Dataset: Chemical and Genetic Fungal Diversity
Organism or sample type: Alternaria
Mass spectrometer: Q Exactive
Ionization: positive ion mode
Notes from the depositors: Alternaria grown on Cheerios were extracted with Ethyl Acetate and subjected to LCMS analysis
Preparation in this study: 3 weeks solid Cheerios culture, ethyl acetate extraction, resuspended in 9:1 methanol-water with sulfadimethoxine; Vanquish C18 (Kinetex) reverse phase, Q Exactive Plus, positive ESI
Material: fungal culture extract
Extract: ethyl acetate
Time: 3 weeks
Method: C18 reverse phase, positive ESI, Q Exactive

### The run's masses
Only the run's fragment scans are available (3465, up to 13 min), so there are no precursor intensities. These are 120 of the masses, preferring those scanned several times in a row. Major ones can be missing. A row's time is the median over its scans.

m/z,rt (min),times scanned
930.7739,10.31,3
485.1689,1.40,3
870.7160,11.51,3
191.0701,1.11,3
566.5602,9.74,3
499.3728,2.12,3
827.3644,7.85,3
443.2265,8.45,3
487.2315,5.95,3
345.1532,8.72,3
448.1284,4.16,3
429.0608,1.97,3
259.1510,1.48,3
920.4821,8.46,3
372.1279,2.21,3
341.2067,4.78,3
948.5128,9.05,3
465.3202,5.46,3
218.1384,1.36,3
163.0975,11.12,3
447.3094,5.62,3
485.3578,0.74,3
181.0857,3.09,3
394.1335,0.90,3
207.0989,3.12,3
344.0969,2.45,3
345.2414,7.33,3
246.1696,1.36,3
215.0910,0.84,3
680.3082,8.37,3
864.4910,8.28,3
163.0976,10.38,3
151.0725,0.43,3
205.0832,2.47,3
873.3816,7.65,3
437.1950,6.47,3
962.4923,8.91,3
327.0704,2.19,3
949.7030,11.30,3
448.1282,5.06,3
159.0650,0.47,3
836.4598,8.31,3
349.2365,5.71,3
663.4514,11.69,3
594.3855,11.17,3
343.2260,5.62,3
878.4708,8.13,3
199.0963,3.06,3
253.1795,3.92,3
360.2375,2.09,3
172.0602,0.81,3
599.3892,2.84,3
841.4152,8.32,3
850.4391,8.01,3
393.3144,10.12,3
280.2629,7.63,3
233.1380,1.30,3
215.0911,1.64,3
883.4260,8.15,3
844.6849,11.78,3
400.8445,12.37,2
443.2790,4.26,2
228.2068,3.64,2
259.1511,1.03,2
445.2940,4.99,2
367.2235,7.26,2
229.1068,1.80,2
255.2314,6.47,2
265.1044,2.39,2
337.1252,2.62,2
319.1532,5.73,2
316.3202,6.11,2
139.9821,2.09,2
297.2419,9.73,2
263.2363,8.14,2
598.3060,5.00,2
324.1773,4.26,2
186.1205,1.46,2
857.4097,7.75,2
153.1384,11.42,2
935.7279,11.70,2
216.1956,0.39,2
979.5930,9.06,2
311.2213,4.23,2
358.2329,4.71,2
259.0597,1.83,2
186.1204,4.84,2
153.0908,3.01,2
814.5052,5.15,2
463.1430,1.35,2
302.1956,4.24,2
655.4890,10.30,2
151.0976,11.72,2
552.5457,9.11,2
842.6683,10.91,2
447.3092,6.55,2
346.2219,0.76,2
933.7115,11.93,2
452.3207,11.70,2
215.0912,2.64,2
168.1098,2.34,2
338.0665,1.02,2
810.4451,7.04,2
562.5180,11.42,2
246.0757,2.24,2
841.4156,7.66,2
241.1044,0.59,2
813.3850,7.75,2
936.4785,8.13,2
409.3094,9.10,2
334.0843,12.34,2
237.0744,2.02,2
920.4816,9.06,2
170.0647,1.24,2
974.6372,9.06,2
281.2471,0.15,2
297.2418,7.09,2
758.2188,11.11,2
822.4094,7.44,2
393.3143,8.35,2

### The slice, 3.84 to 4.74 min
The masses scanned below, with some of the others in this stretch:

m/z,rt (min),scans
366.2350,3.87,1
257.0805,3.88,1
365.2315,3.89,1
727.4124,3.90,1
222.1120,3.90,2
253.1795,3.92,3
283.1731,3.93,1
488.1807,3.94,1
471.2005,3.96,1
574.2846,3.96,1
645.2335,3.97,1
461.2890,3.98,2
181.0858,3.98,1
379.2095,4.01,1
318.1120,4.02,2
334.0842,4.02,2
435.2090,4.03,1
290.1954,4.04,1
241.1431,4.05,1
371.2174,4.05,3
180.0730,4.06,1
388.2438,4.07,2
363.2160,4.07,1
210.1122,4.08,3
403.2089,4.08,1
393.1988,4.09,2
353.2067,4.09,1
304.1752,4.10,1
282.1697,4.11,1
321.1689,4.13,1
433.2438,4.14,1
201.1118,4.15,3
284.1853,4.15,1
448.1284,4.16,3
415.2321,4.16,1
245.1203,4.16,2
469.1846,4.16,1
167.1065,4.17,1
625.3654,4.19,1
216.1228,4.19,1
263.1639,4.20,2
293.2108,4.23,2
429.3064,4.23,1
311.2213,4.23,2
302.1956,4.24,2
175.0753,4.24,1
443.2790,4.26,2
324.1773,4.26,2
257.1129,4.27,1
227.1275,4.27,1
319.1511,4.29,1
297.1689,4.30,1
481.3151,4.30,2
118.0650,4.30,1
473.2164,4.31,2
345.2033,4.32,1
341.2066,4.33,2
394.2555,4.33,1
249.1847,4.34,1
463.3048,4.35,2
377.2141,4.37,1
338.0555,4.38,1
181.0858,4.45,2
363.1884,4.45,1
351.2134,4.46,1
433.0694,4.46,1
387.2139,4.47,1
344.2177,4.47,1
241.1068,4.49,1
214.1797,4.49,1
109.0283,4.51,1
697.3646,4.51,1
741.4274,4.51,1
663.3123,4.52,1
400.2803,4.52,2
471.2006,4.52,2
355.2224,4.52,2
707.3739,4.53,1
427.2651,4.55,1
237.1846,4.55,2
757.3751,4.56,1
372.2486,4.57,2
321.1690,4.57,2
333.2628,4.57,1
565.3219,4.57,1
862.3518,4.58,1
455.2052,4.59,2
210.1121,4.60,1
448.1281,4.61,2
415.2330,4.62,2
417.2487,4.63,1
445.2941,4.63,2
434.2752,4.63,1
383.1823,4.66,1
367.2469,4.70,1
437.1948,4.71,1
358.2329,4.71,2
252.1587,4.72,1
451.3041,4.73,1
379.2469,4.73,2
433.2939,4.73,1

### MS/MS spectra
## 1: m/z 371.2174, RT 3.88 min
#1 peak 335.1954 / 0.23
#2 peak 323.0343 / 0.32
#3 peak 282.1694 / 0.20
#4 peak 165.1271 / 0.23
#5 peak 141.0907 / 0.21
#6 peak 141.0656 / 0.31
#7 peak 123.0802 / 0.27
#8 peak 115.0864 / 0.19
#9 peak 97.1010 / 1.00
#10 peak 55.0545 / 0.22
Best ion formula, uncertain: C18H31N2O6+. Another ion of the same compound would help confirm this. Estimated probability 0.80.
Peak formulas, by exact mass:
- 335.1954 C18H27N2O4+ (2 H2O lost)
- 282.1694 C15H24NO4+ (C3H7NO2 lost)
- 165.1271 C11H17O+
- 141.0907 C8H13O2+
- 141.0656 C6H9N2O2+
- 123.0802 C8H11O+
- 115.0864 C5H11N2O+
- 97.1010 C7H13+
- 55.0545 C4H7+

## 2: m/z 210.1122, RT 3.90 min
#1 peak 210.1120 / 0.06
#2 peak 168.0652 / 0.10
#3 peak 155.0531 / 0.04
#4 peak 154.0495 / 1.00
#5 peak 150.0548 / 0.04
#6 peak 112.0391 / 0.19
Composition C11H16NO3+; not identified further. Estimated probability 1.00.
Peak formulas, by exact mass:
- 210.1120 C11H16NO3+ precursor
- 168.0652 C8H10NO3+ (C3H6 lost)
- 154.0495 C7H8NO3+ (C4H8 lost)
- 150.0548 C8H8NO2+ (C3H8O lost)
- 112.0391 C5H6NO2+ (C6H10O lost)

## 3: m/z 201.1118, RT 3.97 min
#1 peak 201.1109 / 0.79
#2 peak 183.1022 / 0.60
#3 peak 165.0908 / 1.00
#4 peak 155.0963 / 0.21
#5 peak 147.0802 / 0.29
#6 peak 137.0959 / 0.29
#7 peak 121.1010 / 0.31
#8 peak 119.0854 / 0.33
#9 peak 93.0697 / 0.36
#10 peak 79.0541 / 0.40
Composition C10H17O4+; not identified further. Estimated probability 1.00.
Peak formulas, by exact mass:
- 201.1109 C10H17O4+ precursor
- 183.1022 C10H15O3+ (H2O lost)
- 165.0908 C10H13O2+ (2 H2O lost)
- 147.0802 C10H11O+ (3 H2O lost)
- 137.0959 C9H13O+ (CH2O2 + H2O lost)
- 119.0854 C9H11+
- 93.0697 C7H9+ (C3H8O4 lost)
- 79.0541 C6H7+ (C4H10O4 lost)

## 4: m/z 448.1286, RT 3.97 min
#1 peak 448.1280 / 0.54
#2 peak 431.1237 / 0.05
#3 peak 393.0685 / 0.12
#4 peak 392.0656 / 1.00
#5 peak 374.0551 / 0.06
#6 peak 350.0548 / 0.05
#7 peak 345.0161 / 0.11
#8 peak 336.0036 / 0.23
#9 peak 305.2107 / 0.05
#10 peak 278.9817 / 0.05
Likely metal adduct ion. Estimated probability 0.50.

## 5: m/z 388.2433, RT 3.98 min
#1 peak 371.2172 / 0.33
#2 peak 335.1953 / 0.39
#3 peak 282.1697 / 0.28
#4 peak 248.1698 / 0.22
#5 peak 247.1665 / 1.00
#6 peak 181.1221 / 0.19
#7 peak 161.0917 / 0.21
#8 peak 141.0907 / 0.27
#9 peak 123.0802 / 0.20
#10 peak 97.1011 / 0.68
C18H34N3O6+; most likely C18H30N2O6 as [M+NH4]+. No structure assigned. Estimated probability 0.77.
Peak formulas, by exact mass:
- 371.2172 C18H31N2O6+ (NH3 lost)
- 335.1953 C18H27N2O4+ (2 H2O + NH3 lost)
- 282.1697 C15H24NO4+ (C3H10N2O2 lost)
- 181.1221 C11H17O2+
- 161.0917 C6H13N2O3+
- 141.0907 C8H13O2+
- 123.0802 C8H11O+
- 97.1011 C7H13+

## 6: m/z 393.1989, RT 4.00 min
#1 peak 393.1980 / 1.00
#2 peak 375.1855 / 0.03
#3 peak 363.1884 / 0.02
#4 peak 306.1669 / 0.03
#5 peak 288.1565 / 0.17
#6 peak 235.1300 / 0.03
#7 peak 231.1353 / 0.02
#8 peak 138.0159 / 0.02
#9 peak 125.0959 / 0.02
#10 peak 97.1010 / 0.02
Best ion formula, uncertain: C18H30N2NaO6+. Estimated probability 0.62.
Peak formulas, by exact mass:
- 393.1980 C18H30N2NaO6+ precursor
- 363.1884 C17H28N2NaO5+ (CH2O lost)
- 306.1669 C15H25NNaO4+ (C3H5NO2 lost)
- 288.1565 C15H23NNaO3+ (C3H7NO3 lost)
- 235.1300 C12H20NaO3+ (C6H10N2O3 lost)
- 231.1353 C13H20NaO2+ (C5H10N2O4 lost)
- 138.0159 C4H5NNaO3+
- 125.0959 C8H13O+
- 97.1010 C7H13+

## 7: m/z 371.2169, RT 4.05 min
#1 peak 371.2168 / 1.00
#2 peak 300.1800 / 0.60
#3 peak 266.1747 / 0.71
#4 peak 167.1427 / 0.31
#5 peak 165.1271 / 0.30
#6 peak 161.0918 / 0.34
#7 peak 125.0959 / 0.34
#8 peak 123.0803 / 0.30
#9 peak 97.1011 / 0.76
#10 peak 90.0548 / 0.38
Best ion formula, uncertain: C18H31N2O6+. Another ion of the same compound would help confirm this. Estimated probability 0.89.
Peak formulas, by exact mass:
- 371.2168 C18H31N2O6+ precursor
- 300.1800 C15H26NO5+ (C3H5NO lost)
- 266.1747 C15H24NO3+ (C3H7NO3 lost)
- 167.1427 C11H19O+
- 165.1271 C11H17O+
- 161.0918 C6H13N2O3+
- 125.0959 C8H13O+
- 123.0803 C8H11O+
- 97.1011 C7H13+
- 90.0548 C3H8NO2+

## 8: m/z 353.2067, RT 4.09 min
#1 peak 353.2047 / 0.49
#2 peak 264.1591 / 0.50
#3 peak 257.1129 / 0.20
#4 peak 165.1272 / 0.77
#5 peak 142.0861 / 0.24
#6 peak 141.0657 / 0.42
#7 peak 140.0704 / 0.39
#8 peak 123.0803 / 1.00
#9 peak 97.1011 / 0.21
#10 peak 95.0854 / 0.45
Composition C18H29N2O5+; not identified further. Estimated probability 0.93.
Peak formulas, by exact mass:
- 353.2047 C18H29N2O5+ precursor
- 264.1591 C15H22NO3+ (C3H7NO2 lost)
- 257.1129 C11H17N2O5+ (C7H12 lost)
- 165.1272 C11H17O+ (C7H12N2O4 lost)
- 142.0861 C7H12NO2+
- 141.0657 C6H9N2O2+
- 140.0704 C7H10NO2+
- 123.0803 C8H11O+
- 97.1011 C7H13+
- 95.0854 C7H11+

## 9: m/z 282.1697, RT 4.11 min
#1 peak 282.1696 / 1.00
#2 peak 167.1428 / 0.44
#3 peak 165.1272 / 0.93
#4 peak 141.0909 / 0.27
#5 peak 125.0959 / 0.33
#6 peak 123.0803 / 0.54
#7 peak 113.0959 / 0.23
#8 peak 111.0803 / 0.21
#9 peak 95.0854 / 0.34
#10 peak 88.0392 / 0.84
Composition C15H24NO4+; not identified further. Estimated probability 0.99. Likely class: Carboxylic acids and derivatives.
Peak formulas, by exact mass:
- 282.1696 C15H24NO4+ precursor
- 167.1428 C11H19O+ (C4H5NO3 lost)
- 165.1272 C11H17O+ (C4H7NO3 lost)
- 141.0909 C8H13O2+ (C7H11NO2 lost)
- 125.0959 C8H13O+ (C7H11NO3 lost)
- 123.0803 C8H11O+ (C7H13NO3 lost)
- 113.0959 C7H13O+ (C8H11NO3 lost)
- 111.0803 C7H11O+ (C8H13NO3 lost)
- 95.0854 C7H11+ (C8H13NO4 lost)
- 88.0392 C3H6NO2+ (C12H18O2 lost)

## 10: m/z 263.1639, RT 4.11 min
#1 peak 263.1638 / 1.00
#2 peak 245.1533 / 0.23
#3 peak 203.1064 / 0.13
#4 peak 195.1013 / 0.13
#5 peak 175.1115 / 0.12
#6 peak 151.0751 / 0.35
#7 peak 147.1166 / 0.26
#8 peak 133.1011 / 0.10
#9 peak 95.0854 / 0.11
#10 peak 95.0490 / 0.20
Composition C16H23O3+; not identified further. Estimated probability 1.00.
Peak formulas, by exact mass:
- 263.1638 C16H23O3+ precursor
- 245.1533 C16H21O2+ (H2O lost)
- 203.1064 C13H15O2+ (C3H8O lost)
- 195.1013 C11H15O3+ (C5H8 lost)
- 175.1115 C12H15O+ (C4H8O2 lost)
- 151.0751 C9H11O2+ (C7H12O lost)
- 147.1166 C11H15+ (C5H8O3 lost)
- 133.1011 C10H13+ (C6H10O3 lost)
- 95.0854 C7H11+ (C9H12O3 lost)
- 95.0490 C6H7O+ (C10H16O2 lost)

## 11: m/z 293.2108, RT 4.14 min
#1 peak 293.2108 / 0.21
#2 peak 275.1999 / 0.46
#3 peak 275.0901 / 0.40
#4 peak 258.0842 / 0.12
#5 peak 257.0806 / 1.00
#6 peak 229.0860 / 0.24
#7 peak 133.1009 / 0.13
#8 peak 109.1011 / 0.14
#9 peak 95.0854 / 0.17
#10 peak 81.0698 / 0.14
Composition C18H29O3+; not identified further.

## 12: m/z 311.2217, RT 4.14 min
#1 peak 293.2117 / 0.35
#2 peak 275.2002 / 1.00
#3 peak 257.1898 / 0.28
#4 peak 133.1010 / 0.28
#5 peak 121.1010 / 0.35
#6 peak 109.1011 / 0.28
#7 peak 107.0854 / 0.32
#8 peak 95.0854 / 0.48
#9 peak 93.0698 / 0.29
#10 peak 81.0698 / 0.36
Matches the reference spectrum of FA 18:2;O3: C18H32O5, ion [M+H-H2O]+. (fatty acid).
Peak formulas, by exact mass:
- 293.2117 C18H29O3+ (H2O lost)
- 275.2002 C18H27O2+ (2 H2O lost)
- 257.1898 C18H25O+ (3 H2O lost)
- 133.1010 C10H13+ (C8H18O4 lost)
- 109.1011 C8H13+
- 107.0854 C8H11+
- 95.0854 C7H11+
- 93.0698 C7H9+
- 81.0698 C6H9+

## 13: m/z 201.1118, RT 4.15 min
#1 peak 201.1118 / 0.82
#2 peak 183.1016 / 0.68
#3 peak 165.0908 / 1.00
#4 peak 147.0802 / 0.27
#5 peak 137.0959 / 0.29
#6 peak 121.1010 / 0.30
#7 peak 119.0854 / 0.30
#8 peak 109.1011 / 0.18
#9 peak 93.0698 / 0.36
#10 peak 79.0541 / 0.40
Composition C10H17O4+; not identified further. Estimated probability 1.00.
Peak formulas, by exact mass:
- 201.1118 C10H17O4+ precursor
- 183.1016 C10H15O3+ (H2O lost)
- 165.0908 C10H13O2+ (2 H2O lost)
- 147.0802 C10H11O+ (3 H2O lost)
- 137.0959 C9H13O+ (CH2O2 + H2O lost)
- 119.0854 C9H11+
- 109.1011 C8H13+ (C2H4O4 lost)
- 93.0698 C7H9+ (C3H8O4 lost)
- 79.0541 C6H7+ (C4H10O4 lost)

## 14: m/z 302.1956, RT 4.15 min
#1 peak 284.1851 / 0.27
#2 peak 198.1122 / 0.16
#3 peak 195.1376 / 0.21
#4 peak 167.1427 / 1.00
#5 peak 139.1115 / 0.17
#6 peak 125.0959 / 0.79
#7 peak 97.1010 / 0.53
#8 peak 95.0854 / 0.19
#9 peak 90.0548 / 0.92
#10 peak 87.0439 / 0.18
Composition C15H28NO5+; not identified further. Estimated probability 1.00. Likely class: Carboxylic acids and derivatives.
Peak formulas, by exact mass:
- 284.1851 C15H26NO4+ (H2O lost)
- 198.1122 C10H16NO3+ (C5H12O2 lost)
- 195.1376 C12H19O2+ (C3H9NO3 lost)
- 167.1427 C11H19O+ (C4H9NO4 lost)
- 139.1115 C9H15O+ (C6H13NO4 lost)
- 125.0959 C8H13O+ (C7H15NO4 lost)
- 97.1010 C7H13+
- 95.0854 C7H11+
- 90.0548 C3H8NO2+
- 87.0439 C4H7O2+

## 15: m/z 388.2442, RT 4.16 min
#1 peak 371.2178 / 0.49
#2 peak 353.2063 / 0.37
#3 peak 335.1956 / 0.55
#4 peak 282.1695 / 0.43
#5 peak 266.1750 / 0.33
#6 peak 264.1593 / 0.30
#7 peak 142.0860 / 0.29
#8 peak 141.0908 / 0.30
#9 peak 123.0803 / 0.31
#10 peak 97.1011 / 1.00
C18H34N3O6+; most likely C18H30N2O6 as [M+NH4]+. No structure assigned. Estimated probability 0.79.
Peak formulas, by exact mass:
- 371.2178 C18H31N2O6+ (NH3 lost)
- 353.2063 C18H29N2O5+ (H2O + NH3 lost)
- 335.1956 C18H27N2O4+ (2 H2O + NH3 lost)
- 282.1695 C15H24NO4+ (C3H10N2O2 lost)
- 266.1750 C15H24NO3+ (C3H10N2O3 lost)
- 264.1593 C15H22NO3+
- 142.0860 C7H12NO2+
- 141.0908 C8H13O2+
- 123.0803 C8H11O+
- 97.1011 C7H13+

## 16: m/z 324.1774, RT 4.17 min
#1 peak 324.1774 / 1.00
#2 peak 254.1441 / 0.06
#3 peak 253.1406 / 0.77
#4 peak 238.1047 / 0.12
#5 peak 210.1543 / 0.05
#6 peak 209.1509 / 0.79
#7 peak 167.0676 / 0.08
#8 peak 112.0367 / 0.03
C15H27NNaO5+; most likely C15H27NO5 as [M+Na]+. No structure assigned. Estimated probability 0.84.
Candidates for C15H27NO5 [M+Na]+, with the chance of each:
- CC(NC(=O)C(C)C1CCC(CC(O)C(C)C)O1)C(=O)O (in silico) (0.06)
- CCC(O)C(C)C1CCC(C(C)C(=O)NC(C)C(=O)O)O1 (in silico) (0.05)
- something else (0.89)
Peak formulas, by exact mass:
- 324.1774 C15H27NNaO5+ precursor
- 253.1406 C12H22NaO4+ (C3H5NO lost)
- 238.1047 C10H17NNaO4+ (C5H10O lost)
- 209.1509 C11H22NaO2+ (C4H5NO3 lost)
- 167.0676 C7H12NaO3+ (C8H15NO2 lost)

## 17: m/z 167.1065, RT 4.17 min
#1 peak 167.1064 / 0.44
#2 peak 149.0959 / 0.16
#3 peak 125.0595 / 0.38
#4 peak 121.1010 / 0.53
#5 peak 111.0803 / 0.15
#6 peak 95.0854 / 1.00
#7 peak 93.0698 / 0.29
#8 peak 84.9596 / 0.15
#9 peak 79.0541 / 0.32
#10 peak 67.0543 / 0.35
Composition C10H15O2+; not identified further. Estimated probability 1.00.
Peak formulas, by exact mass:
- 167.1064 C10H15O2+ precursor
- 149.0959 C10H13O+ (H2O lost)
- 125.0595 C7H9O2+ (C3H6 lost)
- 111.0803 C7H11O+ (C3H4O lost)
- 95.0854 C7H11+ (C3H4O2 lost)
- 93.0698 C7H9+ (C3H6O2 lost)
- 79.0541 C6H7+ (C4H8O2 lost)
- 67.0543 C5H7+ (C5H8O2 lost)

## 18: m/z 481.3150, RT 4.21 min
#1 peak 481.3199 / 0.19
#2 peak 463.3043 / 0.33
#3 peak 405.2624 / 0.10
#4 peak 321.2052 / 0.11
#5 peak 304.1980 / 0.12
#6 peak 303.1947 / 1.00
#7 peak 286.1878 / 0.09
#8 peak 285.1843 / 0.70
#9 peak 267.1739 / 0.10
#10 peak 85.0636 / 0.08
C27H45O7+; most likely C27H44O7 as [M+H]+. No structure assigned. Estimated probability 0.91. Likely class: Steroids and steroid derivatives.
Peak formulas, by exact mass:
- 481.3199 C27H45O7+ precursor
- 463.3043 C27H43O6+ (H2O lost)
- 405.2624 C24H37O5+ (C3H8O2 lost)
- 321.2052 C19H29O4+ (C8H16O3 lost)
- 303.1947 C19H27O3+ (C8H18O4 lost)

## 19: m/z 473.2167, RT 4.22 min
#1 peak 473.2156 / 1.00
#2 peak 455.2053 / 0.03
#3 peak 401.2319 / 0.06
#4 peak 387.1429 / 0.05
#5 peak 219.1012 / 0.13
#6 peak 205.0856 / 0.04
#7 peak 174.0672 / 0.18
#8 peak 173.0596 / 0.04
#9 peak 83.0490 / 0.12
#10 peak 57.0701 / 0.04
Composition C26H33O8+; not identified further. Estimated probability 0.94.
Peak formulas, by exact mass:
- 473.2156 C26H33O8+ precursor
- 455.2053 C26H31O7+ (H2O lost)
- 401.2319 C24H33O5+ (C2O3 lost)
- 387.1429 C21H23O7+ (C5H10O lost)
- 219.1012 C13H15O3+
- 205.0856 C12H13O3+
- 174.0672 C11H10O2+•
- 173.0596 C11H9O2+
- 83.0490 C5H7O+
- 57.0701 C4H9+

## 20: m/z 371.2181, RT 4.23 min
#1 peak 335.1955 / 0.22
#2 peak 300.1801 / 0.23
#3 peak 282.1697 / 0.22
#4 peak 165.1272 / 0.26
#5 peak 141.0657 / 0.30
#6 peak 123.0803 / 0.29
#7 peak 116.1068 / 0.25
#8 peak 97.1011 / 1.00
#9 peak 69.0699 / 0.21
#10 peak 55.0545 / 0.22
Ranked ion formulas (unconfirmed): C18H31N2O6+ 0.62. If right, neutral C18H30N2O6, [M+H]+. Under C18H31N2O6+: assigned ions: 335.1955 C18H27N2O4+, 300.1801 C15H26NO5+, 282.1697 C15H24NO4+, 165.1272 C11H17O+, 141.0657 C6H9N2O2+, 123.0803 C8H11O+, 116.1068 C6H14NO+, 97.1011 C7H13+, 69.0699 C5H9+, 55.0545 C4H7+. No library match.

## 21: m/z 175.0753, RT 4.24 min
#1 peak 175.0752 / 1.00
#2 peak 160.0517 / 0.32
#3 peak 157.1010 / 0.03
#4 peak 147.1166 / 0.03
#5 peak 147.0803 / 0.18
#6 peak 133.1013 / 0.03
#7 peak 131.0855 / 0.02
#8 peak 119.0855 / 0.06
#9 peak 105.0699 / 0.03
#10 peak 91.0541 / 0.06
Composition C11H11O2+; not identified further. Estimated probability 1.00.
Peak formulas, by exact mass:
- 175.0752 C11H11O2+ precursor
- 160.0517 C10H8O2+•
- 147.0803 C10H11O+ (CO lost)
- 131.0855 C10H11+ (CO2 lost)
- 119.0855 C9H11+ (C2O2 lost)
- 105.0699 C8H9+ (C3H2O2 lost)
- 91.0541 C7H7+ (C4H4O2 lost)

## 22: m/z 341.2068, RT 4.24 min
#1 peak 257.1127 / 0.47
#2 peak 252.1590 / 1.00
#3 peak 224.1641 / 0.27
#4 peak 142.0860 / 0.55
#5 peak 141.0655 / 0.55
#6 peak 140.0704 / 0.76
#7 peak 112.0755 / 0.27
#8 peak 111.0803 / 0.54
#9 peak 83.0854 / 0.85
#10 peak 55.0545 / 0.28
Best ion formula, uncertain: C20H30NaO3+. Possibly formed in the source. Some main peaks are unassigned, so the spectrum may be mixed.

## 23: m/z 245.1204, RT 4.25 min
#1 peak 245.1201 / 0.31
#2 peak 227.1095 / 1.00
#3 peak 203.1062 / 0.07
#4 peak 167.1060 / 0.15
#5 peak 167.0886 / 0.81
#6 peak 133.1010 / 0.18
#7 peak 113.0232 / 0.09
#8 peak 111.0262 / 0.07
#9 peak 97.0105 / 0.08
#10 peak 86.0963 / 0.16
Neutral losses: H2O to 227.1095. Low-mass fragments fit 113.0232 C5H5O3+. No confident formula. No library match.

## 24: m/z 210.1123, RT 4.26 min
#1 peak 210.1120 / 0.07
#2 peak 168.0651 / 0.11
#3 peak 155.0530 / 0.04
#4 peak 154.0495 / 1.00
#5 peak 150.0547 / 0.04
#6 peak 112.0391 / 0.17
C11H16NO3+; most likely C11H15NO3 as [M+H]+. No structure assigned. Estimated probability 0.88.
Peak formulas, by exact mass:
- 210.1120 C11H16NO3+ precursor
- 168.0651 C8H10NO3+ (C3H6 lost)
- 154.0495 C7H8NO3+ (C4H8 lost)
- 112.0391 C5H6NO2+ (C6H10O lost)

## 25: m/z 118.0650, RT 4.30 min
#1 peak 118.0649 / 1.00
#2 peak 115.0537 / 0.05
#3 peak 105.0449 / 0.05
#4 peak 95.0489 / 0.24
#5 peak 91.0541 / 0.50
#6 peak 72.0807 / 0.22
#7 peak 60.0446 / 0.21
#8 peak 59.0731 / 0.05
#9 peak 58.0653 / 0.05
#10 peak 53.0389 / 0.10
Best ion formula, uncertain: C8H8N+.

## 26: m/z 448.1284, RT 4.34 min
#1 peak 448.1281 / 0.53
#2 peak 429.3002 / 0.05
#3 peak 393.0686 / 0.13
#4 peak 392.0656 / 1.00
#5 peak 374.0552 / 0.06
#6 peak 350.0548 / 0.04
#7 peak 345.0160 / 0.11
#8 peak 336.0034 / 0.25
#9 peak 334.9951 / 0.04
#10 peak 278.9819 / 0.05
Likely metal adduct ion. Estimated probability 0.50.

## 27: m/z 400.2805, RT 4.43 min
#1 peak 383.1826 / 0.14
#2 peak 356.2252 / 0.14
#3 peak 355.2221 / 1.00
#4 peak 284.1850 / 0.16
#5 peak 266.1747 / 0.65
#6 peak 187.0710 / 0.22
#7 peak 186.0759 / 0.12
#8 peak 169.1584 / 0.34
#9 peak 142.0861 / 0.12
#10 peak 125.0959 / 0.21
Neutral losses: C2H7N to 355.2221. Low-mass fragments fit 169.1584 C11H21O+, 142.0861 C7H12NO2+, 125.0959 C8H13O+. Ranked ion formulas (unconfirmed): C20H38N3O5+ 0.12. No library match.

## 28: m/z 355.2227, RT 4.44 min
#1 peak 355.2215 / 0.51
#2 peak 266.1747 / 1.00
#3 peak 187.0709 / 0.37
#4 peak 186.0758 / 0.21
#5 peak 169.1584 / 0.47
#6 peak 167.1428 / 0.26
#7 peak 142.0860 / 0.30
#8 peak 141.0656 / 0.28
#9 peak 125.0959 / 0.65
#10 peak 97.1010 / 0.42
Best ion formula, uncertain: C18H31N2O5+. This scan alone may not settle the call. Estimated probability 0.53.
Peak formulas, by exact mass:
- 355.2215 C18H31N2O5+ precursor
- 266.1747 C15H24NO3+ (C3H7NO2 lost)
- 187.0709 C7H11N2O4+ (C11H20O lost)
- 186.0758 C8H12NO4+ (C10H19NO lost)
- 169.1584 C11H21O+ (C7H10N2O4 lost)
- 167.1428 C11H19O+ (C7H12N2O4 lost)
- 142.0860 C7H12NO2+
- 141.0656 C6H9N2O2+
- 125.0959 C8H13O+
- 97.1010 C7H13+

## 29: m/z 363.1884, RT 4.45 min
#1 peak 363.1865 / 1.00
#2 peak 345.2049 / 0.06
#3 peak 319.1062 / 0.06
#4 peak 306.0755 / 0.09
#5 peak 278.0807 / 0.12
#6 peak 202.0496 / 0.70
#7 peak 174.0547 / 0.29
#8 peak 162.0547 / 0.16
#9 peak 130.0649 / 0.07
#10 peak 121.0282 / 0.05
Best ion formula, uncertain: C17H28N2NaO5+. This scan alone may not settle the call.

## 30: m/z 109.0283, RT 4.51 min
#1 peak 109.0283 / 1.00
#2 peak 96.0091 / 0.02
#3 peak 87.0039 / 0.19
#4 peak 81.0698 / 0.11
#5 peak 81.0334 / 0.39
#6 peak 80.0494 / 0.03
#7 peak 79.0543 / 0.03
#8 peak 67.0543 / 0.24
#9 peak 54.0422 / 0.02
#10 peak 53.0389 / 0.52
Tentatively 5-Hydroxymethyl-2-furancarboxaldehyde, O=Cc1ccc(CO)o1 (C6H6O3, [M+H-H2O]+). Estimated probability 0.55.
Candidates, with the chance of each:
- 5-Hydroxymethyl-2-furancarboxaldehyde, O=Cc1ccc(CO)o1 as [M+H-H2O]+ (0.55)
- 1,4-benzoquinone, O=C1C=CC(=O)C=C1 as [M+H]+ (0.04)
- something else (0.41)
Peak formulas, by exact mass:
- 109.0283 C6H5O2+ precursor
- 81.0334 C5H5O+ (CO lost)
- 53.0389 C4H5+ (C2O2 lost)

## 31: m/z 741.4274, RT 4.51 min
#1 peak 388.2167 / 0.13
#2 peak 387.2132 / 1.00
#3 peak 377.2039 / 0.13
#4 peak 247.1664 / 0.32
Ranked ion formulas (unconfirmed): C39H62N2NaO10+ 0.22. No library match.

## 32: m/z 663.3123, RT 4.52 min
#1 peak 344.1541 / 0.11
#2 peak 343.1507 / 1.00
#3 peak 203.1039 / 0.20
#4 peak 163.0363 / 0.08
Composition C36H48NaO10+; not identified further. Estimated probability 0.92.
Peak formulas, by exact mass:
- 343.1507 C18H24NaO5+
- 203.1039 C11H16NaO2+
- 163.0363 C7H8NaO3+

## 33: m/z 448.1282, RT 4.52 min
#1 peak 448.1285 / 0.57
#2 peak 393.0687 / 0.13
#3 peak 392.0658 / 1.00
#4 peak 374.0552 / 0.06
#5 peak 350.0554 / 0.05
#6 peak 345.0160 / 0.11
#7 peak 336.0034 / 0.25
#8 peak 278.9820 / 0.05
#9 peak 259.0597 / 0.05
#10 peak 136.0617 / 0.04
Likely metal adduct ion. Estimated probability 0.50.

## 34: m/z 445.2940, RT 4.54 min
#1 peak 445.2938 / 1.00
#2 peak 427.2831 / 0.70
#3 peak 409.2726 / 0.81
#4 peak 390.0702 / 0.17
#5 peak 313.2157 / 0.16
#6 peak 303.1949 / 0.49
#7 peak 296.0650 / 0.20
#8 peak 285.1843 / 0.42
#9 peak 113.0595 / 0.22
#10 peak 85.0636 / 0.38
Composition C27H41O5+; not identified further. Estimated probability 1.00.
Peak formulas, by exact mass:
- 445.2938 C27H41O5+ precursor
- 427.2831 C27H39O4+ (H2O lost)
- 409.2726 C27H37O3+ (2 H2O lost)
- 313.2157 C21H29O2+ (C6H12O3 lost)
- 303.1949 C19H27O3+ (C8H14O2 lost)
- 285.1843 C19H25O2+ (C8H16O3 lost)
- 113.0595 C6H9O2+

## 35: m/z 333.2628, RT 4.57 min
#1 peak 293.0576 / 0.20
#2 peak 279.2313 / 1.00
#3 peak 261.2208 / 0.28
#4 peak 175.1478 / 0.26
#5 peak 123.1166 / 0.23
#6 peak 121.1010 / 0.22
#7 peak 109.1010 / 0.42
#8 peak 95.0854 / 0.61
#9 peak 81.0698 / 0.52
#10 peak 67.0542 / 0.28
C18H37O5+; most likely C18H36O5 as [M+H]+. No structure assigned. Estimated probability 0.97. Likely class: Fatty Acyls.
Peak formulas, by exact mass:
- 279.2313 C18H31O2+ (3 H2O lost)
- 261.2208 C18H29O+
- 175.1478 C13H19+
- 123.1166 C9H15+
- 109.1010 C8H13+
- 95.0854 C7H11+
- 81.0698 C6H9+
- 67.0542 C5H7+

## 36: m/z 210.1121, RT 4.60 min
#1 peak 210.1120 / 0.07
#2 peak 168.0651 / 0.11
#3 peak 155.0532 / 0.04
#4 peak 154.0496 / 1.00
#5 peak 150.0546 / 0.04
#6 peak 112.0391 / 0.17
C11H16NO3+; most likely C11H15NO3 as [M+H]+. No structure assigned. Estimated probability 0.88.
Peak formulas, by exact mass:
- 210.1120 C11H16NO3+ precursor
- 168.0651 C8H10NO3+ (C3H6 lost)
- 154.0496 C7H8NO3+ (C4H8 lost)
- 112.0391 C5H6NO2+ (C6H10O lost)

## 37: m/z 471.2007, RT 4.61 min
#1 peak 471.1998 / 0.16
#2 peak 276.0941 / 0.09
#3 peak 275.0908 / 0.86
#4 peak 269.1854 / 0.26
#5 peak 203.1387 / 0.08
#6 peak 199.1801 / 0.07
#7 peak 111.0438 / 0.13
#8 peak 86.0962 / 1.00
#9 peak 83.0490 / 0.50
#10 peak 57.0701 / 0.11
Low-mass fragments fit 111.0438 C6H7O2+, 86.0962 C5H12N+, 83.0490 C5H7O+, 57.0701 C4H9+. Often a marker: 86.0962 (leucine or isoleucine immonium); isomers are possible. No confident formula. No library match.

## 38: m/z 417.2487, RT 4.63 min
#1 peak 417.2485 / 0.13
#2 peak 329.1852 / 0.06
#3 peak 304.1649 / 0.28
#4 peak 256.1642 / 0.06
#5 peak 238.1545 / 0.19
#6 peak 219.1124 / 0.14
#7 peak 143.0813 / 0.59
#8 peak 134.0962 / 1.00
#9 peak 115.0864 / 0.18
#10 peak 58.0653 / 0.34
C22H33N4O4+; most likely C22H32N4O4 as [M+H]+. No structure assigned. Estimated probability 1.00. Likely class: Carboxylic acids and derivatives.
Candidates for C22H32N4O4 [M+H]+, with the chance of each:
- CC(C)CC1N=C(O)C(C)N(C)C(=O)CN=C(O)C(Cc2ccccc2)N(C)C1=O (0.14)
- CC(C)CC1NC(=O)C(Cc2ccccc2)N(C)C(=O)CNC(=O)C(C)N(C)C1=O (in silico) (0.03)
- something else (0.83)
Peak formulas, by exact mass:
- 417.2485 C22H33N4O4+ precursor
- 329.1852 C19H25N2O3+ (C3H8N2O lost)
- 304.1649 C16H22N3O3+ (C6H11NO lost)
- 238.1545 C12H20N3O2+ (C10H13NO2 lost)
- 219.1124 C12H15N2O2+ (C10H18N2O2 lost)
- 143.0813 C6H11N2O2+
- 134.0962 C9H12N+
- 115.0864 C5H11N2O+
- 58.0653 C3H8N+

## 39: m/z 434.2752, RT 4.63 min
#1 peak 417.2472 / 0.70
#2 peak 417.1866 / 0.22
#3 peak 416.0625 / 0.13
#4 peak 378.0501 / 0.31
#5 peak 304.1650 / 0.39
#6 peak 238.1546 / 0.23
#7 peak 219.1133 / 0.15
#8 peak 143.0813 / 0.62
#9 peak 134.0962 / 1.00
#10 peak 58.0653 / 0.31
Elutes with scan 38, and together they fit one molecule, C22H32N4O4, as [M+H]+ there and [M+NH4]+ here. That would make the ion C22H36N5O4+.
Peak formulas, by exact mass:
- 304.1650 C16H22N3O3+ (C6H14N2O lost)
- 238.1546 C12H20N3O2+ (C10H16N2O2 lost)
- 219.1133 C12H15N2O2+
- 143.0813 C6H11N2O2+
- 134.0962 C9H12N+
- 58.0653 C3H8N+

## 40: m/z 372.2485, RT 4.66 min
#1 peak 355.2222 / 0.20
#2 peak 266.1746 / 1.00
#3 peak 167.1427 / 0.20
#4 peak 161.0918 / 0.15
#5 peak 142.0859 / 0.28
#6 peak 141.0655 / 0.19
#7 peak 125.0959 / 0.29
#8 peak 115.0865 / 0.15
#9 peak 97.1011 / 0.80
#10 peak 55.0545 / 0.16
C18H34N3O5+; most likely C18H30N2O5 as [M+NH4]+. No structure assigned. Estimated probability 0.79.
Peak formulas, by exact mass:
- 355.2222 C18H31N2O5+ (NH3 lost)
- 266.1746 C15H24NO3+ (C3H10N2O2 lost)
- 167.1427 C11H19O+
- 161.0918 C6H13N2O3+
- 142.0859 C7H12NO2+
- 141.0655 C6H9N2O2+
- 125.0959 C8H13O+
- 115.0865 C5H11N2O+
- 97.1011 C7H13+
- 55.0545 C4H7+

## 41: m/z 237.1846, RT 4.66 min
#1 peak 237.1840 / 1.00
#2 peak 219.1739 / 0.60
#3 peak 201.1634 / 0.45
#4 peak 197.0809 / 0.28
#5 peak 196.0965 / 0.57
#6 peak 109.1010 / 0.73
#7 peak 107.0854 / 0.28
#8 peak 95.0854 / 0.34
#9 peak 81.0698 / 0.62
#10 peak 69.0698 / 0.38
C15H25O2+; most likely C15H24O2 as [M+H]+. No structure assigned. Estimated probability 0.84.
Candidates for C15H24O2 [M+H]+, with the chance of each:
- CC(C)=CCCC(C)C12C=CC(C)(CC1)OO2 (0.17)
- something else (0.83)
Peak formulas, by exact mass:
- 237.1840 C15H25O2+ precursor
- 219.1739 C15H23O+ (H2O lost)
- 201.1634 C15H21+ (2 H2O lost)
- 109.1010 C8H13+ (C7H12O2 lost)
- 107.0854 C8H11+ (C7H14O2 lost)
- 95.0854 C7H11+ (C8H14O2 lost)
- 81.0698 C6H9+ (C9H16O2 lost)
- 69.0698 C5H9+ (C10H16O2 lost)

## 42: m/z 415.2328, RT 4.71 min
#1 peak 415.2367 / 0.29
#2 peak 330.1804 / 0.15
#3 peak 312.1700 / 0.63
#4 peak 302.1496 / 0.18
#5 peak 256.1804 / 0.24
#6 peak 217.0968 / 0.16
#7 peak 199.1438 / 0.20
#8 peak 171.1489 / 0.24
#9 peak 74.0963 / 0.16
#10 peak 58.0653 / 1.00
Level 3: C22H30N4O4 | [M+H]+ | Tentoxin or isomer | O=C1C(CC(C)C)NC(=O)C(C)N(C)C(=O)CNC(=O)C(=Cc2ccccc2)N1C. Class: Organic acids and derivatives / Carboxylic acids and derivatives.
Peak formulas, by exact mass:
- 415.2367 C22H31N4O4+ precursor
- 330.1804 C18H24N3O3+ (C4H7NO lost)
- 312.1700 C18H22N3O2+ (C4H9NO2 lost)
- 302.1496 C16H20N3O3+ (C6H11NO lost)
- 256.1804 C16H22N3+ (C6H9NO4 lost)
- 217.0968 C12H13N2O2+ (C10H18N2O2 lost)
- 199.1438 C10H19N2O2+
- 171.1489 C9H19N2O+
- 58.0653 C3H8N+

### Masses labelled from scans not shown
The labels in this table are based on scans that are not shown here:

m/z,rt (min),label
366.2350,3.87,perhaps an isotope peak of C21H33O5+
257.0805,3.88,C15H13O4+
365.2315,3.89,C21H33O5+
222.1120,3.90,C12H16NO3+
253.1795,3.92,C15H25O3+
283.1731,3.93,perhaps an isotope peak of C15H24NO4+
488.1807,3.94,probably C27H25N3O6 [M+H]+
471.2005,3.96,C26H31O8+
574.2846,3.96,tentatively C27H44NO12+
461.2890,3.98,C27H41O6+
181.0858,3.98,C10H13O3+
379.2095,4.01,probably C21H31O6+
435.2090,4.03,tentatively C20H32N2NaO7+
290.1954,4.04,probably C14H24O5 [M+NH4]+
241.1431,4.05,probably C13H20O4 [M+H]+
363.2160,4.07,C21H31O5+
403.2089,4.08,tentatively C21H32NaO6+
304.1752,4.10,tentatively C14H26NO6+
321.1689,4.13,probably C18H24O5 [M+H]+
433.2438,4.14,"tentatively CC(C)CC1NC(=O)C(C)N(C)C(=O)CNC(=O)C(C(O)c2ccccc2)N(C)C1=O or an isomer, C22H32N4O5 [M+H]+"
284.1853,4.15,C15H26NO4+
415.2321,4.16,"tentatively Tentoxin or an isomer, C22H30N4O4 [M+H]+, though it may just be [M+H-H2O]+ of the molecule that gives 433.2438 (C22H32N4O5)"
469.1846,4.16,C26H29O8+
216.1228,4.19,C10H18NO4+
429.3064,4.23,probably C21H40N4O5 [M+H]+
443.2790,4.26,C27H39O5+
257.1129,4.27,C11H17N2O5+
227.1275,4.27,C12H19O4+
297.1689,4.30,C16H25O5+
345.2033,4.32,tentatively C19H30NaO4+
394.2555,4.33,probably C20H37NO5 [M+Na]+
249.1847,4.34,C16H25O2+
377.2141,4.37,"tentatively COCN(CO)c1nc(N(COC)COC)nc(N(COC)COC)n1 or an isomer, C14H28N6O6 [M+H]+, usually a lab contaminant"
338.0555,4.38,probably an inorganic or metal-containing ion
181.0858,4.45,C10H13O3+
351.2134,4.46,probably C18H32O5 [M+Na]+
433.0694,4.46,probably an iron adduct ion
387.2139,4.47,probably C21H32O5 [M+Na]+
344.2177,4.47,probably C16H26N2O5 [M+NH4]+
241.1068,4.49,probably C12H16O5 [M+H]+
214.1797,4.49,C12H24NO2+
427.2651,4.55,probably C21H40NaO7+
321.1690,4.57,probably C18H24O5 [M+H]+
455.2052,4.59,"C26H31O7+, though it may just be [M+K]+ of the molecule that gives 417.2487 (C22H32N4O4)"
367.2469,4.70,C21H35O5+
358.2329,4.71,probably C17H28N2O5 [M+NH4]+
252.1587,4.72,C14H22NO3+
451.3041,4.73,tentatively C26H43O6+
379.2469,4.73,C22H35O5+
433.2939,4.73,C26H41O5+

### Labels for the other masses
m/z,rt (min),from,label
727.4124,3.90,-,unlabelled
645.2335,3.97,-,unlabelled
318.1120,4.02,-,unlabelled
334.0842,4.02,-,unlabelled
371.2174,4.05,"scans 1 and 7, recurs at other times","tentatively C18H31N2O6+ (perhaps background, or a peak's tail)"
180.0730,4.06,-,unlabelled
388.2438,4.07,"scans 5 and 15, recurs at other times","probably C18H30N2O6 [M+NH4]+ (perhaps background, or a peak's tail)"
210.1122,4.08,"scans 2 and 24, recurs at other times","probably C11H15NO3 [M+H]+ (perhaps background, or a peak's tail)"
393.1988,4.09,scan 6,tentatively C18H30N2NaO6+
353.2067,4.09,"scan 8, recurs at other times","C18H29N2O5+ (perhaps background, or a peak's tail)"
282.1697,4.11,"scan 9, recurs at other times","C15H24NO4+ (perhaps background, or a peak's tail)"
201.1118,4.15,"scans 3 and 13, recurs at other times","C10H17O4+ (perhaps background, or a peak's tail)"
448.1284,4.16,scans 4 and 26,probably a metal adduct ion
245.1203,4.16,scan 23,unlabelled
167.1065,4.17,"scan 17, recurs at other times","C10H15O2+ (perhaps background, or a peak's tail)"
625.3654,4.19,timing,probably [2M+Na]+ of the molecule that gives 324.1773 (C15H27NO5)
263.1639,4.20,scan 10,C16H23O3+
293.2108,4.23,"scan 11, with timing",probably [M+H-2H2O]+ of the molecule that gives 311.2213 (putatively FA 18:2;O3)
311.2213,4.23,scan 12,"putatively FA 18:2;O3, C18H32O5 [M+H-H2O]+"
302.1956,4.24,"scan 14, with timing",probably [M+H]+ of the molecule that gives 324.1773 (C15H27NO5)
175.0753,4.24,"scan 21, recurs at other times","C11H11O2+ (perhaps background, or a peak's tail)"
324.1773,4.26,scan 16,probably C15H27NO5 [M+Na]+
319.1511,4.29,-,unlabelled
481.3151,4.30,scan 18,probably C27H44O7 [M+H]+
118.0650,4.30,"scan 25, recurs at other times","tentatively C8H8N+ (perhaps background, or a peak's tail)"
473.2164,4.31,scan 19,C26H33O8+
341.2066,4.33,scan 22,tentatively C20H30NaO3+ (the spectrum may be mixed)
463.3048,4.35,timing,probably [M+H-H2O]+ of the molecule that gives 481.3151 (C27H44O7)
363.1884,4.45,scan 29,tentatively C17H28N2NaO5+
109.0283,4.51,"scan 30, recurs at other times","tentatively 5-Hydroxymethyl-2-furancarboxaldehyde, C6H6O3 [M+H-H2O]+ (perhaps background, or a peak's tail)"
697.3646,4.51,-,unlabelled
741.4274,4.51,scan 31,unlabelled
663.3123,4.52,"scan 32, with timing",probably [2M+Na]+ of the molecule that gives 321.1690 (C18H24O5)
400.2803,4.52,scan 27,unlabelled
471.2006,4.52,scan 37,unlabelled
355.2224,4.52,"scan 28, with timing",probably [M+H]+ of the molecule that gives 372.2486 (C18H30N2O5)
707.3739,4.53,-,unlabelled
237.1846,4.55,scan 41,probably C15H24O2 [M+H]+
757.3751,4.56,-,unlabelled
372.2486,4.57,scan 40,probably C18H30N2O5 [M+NH4]+
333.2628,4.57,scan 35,probably C18H36O5 [M+H]+
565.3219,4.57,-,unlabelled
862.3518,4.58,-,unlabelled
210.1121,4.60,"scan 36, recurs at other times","probably C11H15NO3 [M+H]+ (perhaps background, or a peak's tail)"
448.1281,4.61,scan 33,probably a metal adduct ion
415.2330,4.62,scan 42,"tentatively Tentoxin or an isomer, C22H30N4O4 [M+H]+"
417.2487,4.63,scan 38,probably C22H32N4O4 [M+H]+
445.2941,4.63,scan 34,C27H41O5+
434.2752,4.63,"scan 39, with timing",probably [M+NH4]+ of the molecule that gives 417.2487 (C22H32N4O4)
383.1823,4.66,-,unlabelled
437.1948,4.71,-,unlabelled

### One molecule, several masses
- At 4.23 min, 2 masses probably come from one molecule, putatively FA 18:2;O3 (C18H32O5): 311.2213 [M+H-H2O]+ and 293.2108 [M+H-2H2O]+.
- At 4.26 min, 3 masses probably come from one molecule, C15H27NO5: 324.1773 [M+Na]+, 302.1956 [M+H]+ and 625.3654 [2M+Na]+.
- At 4.30 min, 2 masses probably come from one molecule, C27H44O7: 481.3151 [M+H]+ and 463.3048 [M+H-H2O]+.
- At 4.57 min, 2 masses probably come from one molecule, C18H30N2O5: 372.2486 [M+NH4]+ and 355.2224 [M+H]+.
- At 4.57 min, 2 masses probably come from one molecule, C18H24O5: 321.1690 [M+H]+ and 663.3123 [2M+Na]+.
- At 4.63 min, 2 masses probably come from one molecule, C22H32N4O4: 417.2487 [M+H]+ and 434.2752 [M+NH4]+.